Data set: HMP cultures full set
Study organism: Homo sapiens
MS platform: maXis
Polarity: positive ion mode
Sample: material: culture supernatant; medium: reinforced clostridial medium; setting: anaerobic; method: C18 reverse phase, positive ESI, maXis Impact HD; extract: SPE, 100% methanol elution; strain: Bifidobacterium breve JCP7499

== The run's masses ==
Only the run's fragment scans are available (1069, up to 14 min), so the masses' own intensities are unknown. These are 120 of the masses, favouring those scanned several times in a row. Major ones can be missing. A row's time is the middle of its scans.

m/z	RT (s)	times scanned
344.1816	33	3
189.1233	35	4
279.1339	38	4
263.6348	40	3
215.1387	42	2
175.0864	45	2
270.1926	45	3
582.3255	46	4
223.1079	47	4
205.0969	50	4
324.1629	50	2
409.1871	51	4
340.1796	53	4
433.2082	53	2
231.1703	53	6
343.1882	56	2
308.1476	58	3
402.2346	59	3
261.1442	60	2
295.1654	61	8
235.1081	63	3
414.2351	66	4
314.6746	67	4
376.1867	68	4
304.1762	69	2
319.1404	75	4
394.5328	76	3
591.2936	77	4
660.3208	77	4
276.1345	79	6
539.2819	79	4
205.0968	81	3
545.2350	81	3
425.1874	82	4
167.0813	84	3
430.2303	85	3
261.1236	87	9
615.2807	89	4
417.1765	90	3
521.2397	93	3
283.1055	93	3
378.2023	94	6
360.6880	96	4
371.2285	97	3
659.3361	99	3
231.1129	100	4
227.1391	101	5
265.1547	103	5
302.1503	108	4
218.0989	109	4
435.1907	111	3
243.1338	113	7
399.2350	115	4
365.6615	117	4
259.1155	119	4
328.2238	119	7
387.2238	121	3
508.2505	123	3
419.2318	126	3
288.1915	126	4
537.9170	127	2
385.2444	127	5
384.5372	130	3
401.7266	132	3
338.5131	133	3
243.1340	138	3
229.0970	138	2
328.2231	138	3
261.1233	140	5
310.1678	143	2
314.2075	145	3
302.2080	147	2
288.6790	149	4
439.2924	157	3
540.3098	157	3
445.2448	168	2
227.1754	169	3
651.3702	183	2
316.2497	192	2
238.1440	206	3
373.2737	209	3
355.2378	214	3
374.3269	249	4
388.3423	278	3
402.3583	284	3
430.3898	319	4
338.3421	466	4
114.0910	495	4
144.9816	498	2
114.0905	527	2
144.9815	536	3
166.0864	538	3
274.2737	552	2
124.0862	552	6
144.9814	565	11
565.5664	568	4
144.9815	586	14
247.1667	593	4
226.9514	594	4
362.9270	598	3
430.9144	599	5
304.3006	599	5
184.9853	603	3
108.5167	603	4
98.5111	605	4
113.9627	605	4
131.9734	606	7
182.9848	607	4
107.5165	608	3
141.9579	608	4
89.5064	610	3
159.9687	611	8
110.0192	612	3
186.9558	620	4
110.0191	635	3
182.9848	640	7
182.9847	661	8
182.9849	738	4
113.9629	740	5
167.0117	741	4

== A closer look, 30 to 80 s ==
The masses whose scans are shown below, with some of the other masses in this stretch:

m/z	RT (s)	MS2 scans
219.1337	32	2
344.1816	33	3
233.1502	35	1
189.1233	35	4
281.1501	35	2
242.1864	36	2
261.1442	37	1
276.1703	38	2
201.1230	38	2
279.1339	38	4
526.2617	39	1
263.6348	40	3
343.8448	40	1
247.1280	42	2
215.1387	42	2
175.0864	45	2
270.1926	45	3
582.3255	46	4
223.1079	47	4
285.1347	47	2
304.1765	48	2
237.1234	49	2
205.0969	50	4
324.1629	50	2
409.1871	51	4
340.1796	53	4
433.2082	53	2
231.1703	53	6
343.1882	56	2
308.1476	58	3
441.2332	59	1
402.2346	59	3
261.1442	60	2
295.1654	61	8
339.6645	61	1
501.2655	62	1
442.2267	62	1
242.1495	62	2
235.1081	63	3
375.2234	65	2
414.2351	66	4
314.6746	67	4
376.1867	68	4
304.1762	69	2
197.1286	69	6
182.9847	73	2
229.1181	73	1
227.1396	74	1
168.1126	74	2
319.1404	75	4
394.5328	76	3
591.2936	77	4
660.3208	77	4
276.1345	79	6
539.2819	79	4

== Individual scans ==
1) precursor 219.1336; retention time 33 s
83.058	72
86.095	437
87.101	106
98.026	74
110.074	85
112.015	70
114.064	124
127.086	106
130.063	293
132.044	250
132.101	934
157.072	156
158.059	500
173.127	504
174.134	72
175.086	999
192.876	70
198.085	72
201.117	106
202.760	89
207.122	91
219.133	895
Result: Ion formula C9H19N2O4+; adduct and structure open. This scan alone may not settle the call.

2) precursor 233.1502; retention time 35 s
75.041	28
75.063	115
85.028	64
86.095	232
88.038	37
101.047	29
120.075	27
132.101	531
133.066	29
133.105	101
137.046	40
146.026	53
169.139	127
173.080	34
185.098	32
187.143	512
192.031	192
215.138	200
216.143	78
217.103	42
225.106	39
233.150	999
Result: Neutral losses: H2O to 215.138, CH2O2 to 187.143. Fragments with one fitting formula: 85.028 C4H5O2+. Formula: undetermined. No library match.

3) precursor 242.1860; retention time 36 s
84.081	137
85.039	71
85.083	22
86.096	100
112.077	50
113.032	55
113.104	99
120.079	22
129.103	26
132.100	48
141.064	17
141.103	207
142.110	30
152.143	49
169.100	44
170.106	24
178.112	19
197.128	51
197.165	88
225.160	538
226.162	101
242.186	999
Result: Ion formula probably C12H24N3O2+. This scan alone may not settle the call.

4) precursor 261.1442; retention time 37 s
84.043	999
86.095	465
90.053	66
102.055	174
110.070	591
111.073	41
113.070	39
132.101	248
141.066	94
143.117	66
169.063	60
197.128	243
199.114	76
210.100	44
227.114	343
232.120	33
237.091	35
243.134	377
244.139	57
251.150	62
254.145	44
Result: [M+H]+ of C11H20N2O5; a weak lead is Glu-Leu, CC(C)CC(NC(=O)C(N)CCC(=O)O)C(=O)O or something close to it. Likely class: Carboxylic acids and derivatives.
Peak assignments:
84.043: C4H6NO+ loss of C7H15NO4
86.095: C5H12N+ loss of C6H9NO5
102.055: C4H8NO2+ loss of C7H13NO3
132.101: C6H14NO2+ loss of C5H7NO3
143.117: C7H15N2O+ loss of C4H6O4
197.128: C10H17N2O2+ loss of CH2O2 + H2O
227.114: C11H17NO4+•
243.134: C11H19N2O4+ loss of H2O
Candidates for C11H20N2O5 [M+H]+, with the chance of each:
Glu-Leu, CC(C)CC(NC(=O)C(N)CCC(=O)O)C(=O)O 0.27
something else 0.73

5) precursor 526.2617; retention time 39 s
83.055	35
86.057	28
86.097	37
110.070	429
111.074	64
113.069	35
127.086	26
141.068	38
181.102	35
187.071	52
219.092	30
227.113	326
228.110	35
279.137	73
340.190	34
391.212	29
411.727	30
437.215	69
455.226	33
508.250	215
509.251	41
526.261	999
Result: Ion formula probably C22H36N7O8+.
Peak assignments:
86.097: C5H12N+
110.070: C5H8N3+
127.086: C6H11N2O+
227.113: C9H15N4O3+
508.250: C22H34N7O7+ loss of H2O
526.261: C22H36N7O8+ (precursor)
Candidates for C22H35N7O8 [M+H]+, with the chance of each:
CC(C)CC(NC(=O)CNC(=O)C(N)CCC(=O)O)C(=O)NC(Cc1cnc[nH]1)C(=O)NC(C)C(=O)O 0.14
CCC(C)C(NC(=O)C(C)NC(=O)C(Cc1cnc[nH]1)NC(=O)CN)C(=O)NC(CCC(=O)O)C(=O)O 0.06
something else 0.80

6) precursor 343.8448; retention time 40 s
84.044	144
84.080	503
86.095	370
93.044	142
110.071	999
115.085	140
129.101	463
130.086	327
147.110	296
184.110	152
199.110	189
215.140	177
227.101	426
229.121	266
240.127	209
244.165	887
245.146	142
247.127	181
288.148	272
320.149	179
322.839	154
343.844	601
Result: Fragments with one fitting formula: 130.086 C6H12NO2+, 93.044 C5H5N2+, 84.080 C5H10N+, 84.044 C4H6NO+. Possible markers: 84.080 (lysine or pipecolate immonium). Formula: undetermined. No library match.

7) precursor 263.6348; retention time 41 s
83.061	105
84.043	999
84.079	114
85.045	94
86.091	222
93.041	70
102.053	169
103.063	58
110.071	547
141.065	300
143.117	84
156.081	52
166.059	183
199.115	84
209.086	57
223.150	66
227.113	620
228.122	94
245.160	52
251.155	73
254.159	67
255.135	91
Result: Formula: undetermined. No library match.

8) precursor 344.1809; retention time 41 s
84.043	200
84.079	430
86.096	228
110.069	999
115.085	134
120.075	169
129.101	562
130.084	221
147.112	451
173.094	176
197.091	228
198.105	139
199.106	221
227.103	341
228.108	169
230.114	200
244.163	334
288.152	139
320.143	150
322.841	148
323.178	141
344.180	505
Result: Ion formula C15H26N3O6+; adduct and structure open. This scan alone may not settle the call.

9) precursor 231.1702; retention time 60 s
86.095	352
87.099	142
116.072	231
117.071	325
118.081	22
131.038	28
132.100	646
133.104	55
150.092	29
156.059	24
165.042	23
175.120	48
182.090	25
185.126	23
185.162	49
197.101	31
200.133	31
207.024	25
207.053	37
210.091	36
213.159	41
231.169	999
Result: Ion formula C11H23N2O3+; adduct and structure open. This scan alone may not settle the call.

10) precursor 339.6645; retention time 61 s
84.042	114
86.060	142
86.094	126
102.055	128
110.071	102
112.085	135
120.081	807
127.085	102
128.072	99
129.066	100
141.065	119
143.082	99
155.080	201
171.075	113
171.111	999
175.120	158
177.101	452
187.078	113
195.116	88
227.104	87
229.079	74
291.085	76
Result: Fragments with one fitting formula: 120.081 C8H10N+, 86.060 C4H8NO+. Possible markers: 120.081 (phenylalanine immonium). Formula: undetermined. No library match.

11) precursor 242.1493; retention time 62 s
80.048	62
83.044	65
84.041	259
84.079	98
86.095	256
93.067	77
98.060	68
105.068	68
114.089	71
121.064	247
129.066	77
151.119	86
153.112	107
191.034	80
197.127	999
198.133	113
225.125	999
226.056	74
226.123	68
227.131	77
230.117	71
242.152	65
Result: Ion formula C11H20N3O3+; adduct and structure open. Likely class: Carboxylic acids and derivatives. This scan alone may not settle the call.
Peak assignments:
86.095: C5H12N+ loss of C6H8N2O3
98.060: C5H8NO+ loss of C6H12N2O2
121.064: C8H9O+ loss of C3H11N3O2
129.066: C5H9N2O2+ loss of C6H11NO
197.127: C10H17N2O2+ loss of CH3NO

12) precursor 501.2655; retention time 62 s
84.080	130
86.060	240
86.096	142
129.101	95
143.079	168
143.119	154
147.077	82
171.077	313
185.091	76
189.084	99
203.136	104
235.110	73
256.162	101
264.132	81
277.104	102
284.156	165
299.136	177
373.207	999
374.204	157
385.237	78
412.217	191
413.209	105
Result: Ion C21H37N6O8+, likely [M+H]+ of C21H36N6O8; structure open.
Peak assignments:
84.080: C5H10N+
86.060: C4H8NO+
86.096: C5H12N+
129.101: C6H13N2O+
185.091: C8H13N2O3+
235.110: C17H15O+
256.162: C10H20N6O2+•
264.132: C13H18N3O3+
277.104: C13H15N3O4+•
299.136: C14H21NO6+•
373.207: C16H29N4O6+ loss of C5H8N2O2
412.217: C18H30N5O6+ loss of C3H7NO2

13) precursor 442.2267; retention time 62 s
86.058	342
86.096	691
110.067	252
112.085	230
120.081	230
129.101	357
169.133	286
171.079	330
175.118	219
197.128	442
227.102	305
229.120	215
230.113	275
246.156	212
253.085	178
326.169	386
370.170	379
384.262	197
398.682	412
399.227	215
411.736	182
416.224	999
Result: Fragments with one fitting formula: 169.133 C9H17N2O+, 120.081 C8H10N+, 86.096 C5H12N+. Possible markers: 120.081 (phenylalanine immonium), 86.096 (leucine or isoleucine immonium). Formula: undetermined. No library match.

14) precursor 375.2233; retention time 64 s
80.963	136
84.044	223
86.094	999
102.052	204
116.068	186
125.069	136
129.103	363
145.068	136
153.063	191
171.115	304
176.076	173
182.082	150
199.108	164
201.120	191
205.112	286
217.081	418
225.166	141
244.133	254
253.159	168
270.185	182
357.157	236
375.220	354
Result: Ion formula C16H31N4O6+; adduct and structure open. This scan alone may not settle the call.

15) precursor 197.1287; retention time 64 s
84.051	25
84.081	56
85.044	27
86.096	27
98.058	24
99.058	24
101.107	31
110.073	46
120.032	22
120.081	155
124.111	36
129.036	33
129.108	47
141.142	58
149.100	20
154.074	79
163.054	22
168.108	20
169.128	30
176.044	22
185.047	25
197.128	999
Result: Ion formula probably C10H17N2O2+.

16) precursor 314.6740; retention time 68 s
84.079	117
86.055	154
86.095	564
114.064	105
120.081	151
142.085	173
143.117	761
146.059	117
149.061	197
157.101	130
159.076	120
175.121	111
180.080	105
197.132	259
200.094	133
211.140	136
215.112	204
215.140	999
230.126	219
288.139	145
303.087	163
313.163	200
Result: Formula: undetermined. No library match.

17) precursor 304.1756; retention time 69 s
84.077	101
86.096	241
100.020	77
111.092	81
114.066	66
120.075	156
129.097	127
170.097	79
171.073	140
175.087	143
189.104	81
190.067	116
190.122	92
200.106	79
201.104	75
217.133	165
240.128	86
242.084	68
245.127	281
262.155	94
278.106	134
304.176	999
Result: Ion formula probably C15H22N5O2+. This scan alone may not settle the call.
Peak assignments:
86.096: C5H12N+
114.066: C4H8N3O+ loss of C11H14N2O
120.075: C3H10N3O2+ loss of C12H12N2
170.097: C12H12N+ loss of C3H10N4O2
175.087: C10H11N2O+ loss of C5H11N3O
190.122: C12H16NO+ loss of C3H6N4O
200.106: C13H14NO+ loss of C2H8N4O
217.133: C13H17N2O+ loss of C2H5N3O
245.127: C14H17N2O2+ loss of CH5N3
262.155: C14H20N3O2+ loss of CH2N2
304.176: C15H22N5O2+ (precursor)
Candidates for C15H21N5O2 [M+H]+, with the chance of each:
N=C(N)NCCCC1NC(=O)C(Cc2ccccc2)NC1=O 0.26
something else 0.74

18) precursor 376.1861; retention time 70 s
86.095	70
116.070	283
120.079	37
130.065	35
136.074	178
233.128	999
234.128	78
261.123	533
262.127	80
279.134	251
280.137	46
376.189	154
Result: Likely Pro-Tyr-Pro, O=C(NC(Cc1ccc(O)cc1)C(=O)N1CCCC1C(=O)O)C1CCCN1 or a close isomer (C19H25N3O5, [M+H]+).
Peak assignments:
86.095: C5H12N+
116.070: C5H10NO2+
136.074: C8H10NO+
233.128: C13H17N2O2+ loss of C6H9NO3
234.128: C17H16N+
261.123: C14H17N2O3+ loss of C5H9NO2
279.134: C14H19N2O4+ loss of C5H7NO
376.189: C19H26N3O5+ (precursor)

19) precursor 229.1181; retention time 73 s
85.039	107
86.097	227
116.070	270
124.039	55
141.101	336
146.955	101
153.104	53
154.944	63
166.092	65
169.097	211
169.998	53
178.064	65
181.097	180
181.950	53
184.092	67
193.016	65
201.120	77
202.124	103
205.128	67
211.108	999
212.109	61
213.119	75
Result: Ion formula probably C10H17N2O4+.

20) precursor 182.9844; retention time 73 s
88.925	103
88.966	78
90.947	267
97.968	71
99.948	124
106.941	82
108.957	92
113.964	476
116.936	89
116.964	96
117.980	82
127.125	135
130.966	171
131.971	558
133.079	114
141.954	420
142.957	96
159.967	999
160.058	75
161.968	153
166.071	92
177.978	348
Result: Reads as inorganic or metal-containing ion.

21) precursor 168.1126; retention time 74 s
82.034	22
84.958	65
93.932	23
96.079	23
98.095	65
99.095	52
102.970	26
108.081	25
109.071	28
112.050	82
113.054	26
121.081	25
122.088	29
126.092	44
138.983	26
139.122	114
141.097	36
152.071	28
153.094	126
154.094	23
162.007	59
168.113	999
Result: Ion formula C8H14N3O+; adduct and structure open. This scan alone may not settle the call.

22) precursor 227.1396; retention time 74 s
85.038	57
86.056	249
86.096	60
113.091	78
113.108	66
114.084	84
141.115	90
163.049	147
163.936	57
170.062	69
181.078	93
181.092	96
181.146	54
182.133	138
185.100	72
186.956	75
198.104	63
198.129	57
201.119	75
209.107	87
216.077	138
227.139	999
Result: Ion formula probably C11H19N2O3+. This scan alone may not settle the call.

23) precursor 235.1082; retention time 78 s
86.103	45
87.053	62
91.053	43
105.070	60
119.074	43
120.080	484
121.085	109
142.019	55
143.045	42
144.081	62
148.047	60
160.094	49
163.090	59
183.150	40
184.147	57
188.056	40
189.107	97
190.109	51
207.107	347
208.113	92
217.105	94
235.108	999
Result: Ion C12H15N2O3+, likely [M+H]+ of C12H14N2O3; structure open.

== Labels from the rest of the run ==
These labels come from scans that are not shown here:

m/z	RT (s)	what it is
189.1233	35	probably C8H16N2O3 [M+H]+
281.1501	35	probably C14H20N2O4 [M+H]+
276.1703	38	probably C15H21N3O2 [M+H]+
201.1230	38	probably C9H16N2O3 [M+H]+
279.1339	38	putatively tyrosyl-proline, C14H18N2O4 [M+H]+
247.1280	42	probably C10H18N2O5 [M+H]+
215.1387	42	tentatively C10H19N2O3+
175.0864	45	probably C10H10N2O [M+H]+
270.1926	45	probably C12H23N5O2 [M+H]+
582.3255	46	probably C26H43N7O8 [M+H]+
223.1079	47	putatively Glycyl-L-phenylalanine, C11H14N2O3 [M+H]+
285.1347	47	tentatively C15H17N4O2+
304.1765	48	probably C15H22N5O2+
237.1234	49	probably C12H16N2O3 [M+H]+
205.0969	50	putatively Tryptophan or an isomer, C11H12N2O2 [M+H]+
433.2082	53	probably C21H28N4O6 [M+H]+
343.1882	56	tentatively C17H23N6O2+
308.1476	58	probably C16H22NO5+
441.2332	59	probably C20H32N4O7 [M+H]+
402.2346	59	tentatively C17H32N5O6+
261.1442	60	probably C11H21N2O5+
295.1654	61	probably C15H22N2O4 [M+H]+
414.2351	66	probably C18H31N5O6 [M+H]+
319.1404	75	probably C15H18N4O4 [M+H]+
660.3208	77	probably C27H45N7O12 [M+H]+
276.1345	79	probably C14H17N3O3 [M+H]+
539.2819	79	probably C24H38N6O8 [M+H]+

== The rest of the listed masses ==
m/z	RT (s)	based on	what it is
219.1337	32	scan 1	probably C9H19N2O4+
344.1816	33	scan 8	probably C15H26N3O6+
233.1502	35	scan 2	no label
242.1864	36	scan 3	tentatively C12H24N3O2+
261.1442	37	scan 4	tentatively Glu-Leu or an isomer, C11H20N2O5 [M+H]+
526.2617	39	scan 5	tentatively C22H36N7O8+
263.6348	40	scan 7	no label
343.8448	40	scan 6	no label
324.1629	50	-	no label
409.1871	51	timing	probably [2M+H]+ of the molecule that gives 205.0969 (putatively Tryptophan or an isomer)
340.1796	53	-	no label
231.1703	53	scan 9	probably C11H23N2O3+
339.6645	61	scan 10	no label
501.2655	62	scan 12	probably C21H36N6O8 [M+H]+
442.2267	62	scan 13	no label
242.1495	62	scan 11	probably C11H20N3O3+
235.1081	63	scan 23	probably C12H14N2O3 [M+H]+
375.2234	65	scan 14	probably C16H31N4O6+
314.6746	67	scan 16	no label
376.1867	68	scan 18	likely Pro-Tyr-Pro or an isomer, C19H25N3O5 [M+H]+
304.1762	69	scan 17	tentatively C15H22N5O2+
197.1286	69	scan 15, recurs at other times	tentatively C10H17N2O2+ (perhaps background, or a peak's tail)
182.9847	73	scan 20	probably an inorganic or metal-containing ion
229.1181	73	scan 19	tentatively C10H17N2O4+
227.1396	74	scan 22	tentatively C11H19N2O3+
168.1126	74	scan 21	probably C8H14N3O+
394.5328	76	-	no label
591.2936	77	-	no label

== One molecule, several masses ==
- At 50 s, 2 masses probably come from one molecule, putatively Tryptophan or an isomer (C11H12N2O2): 205.0969 [M+H]+ and 409.1871 [2M+H]+.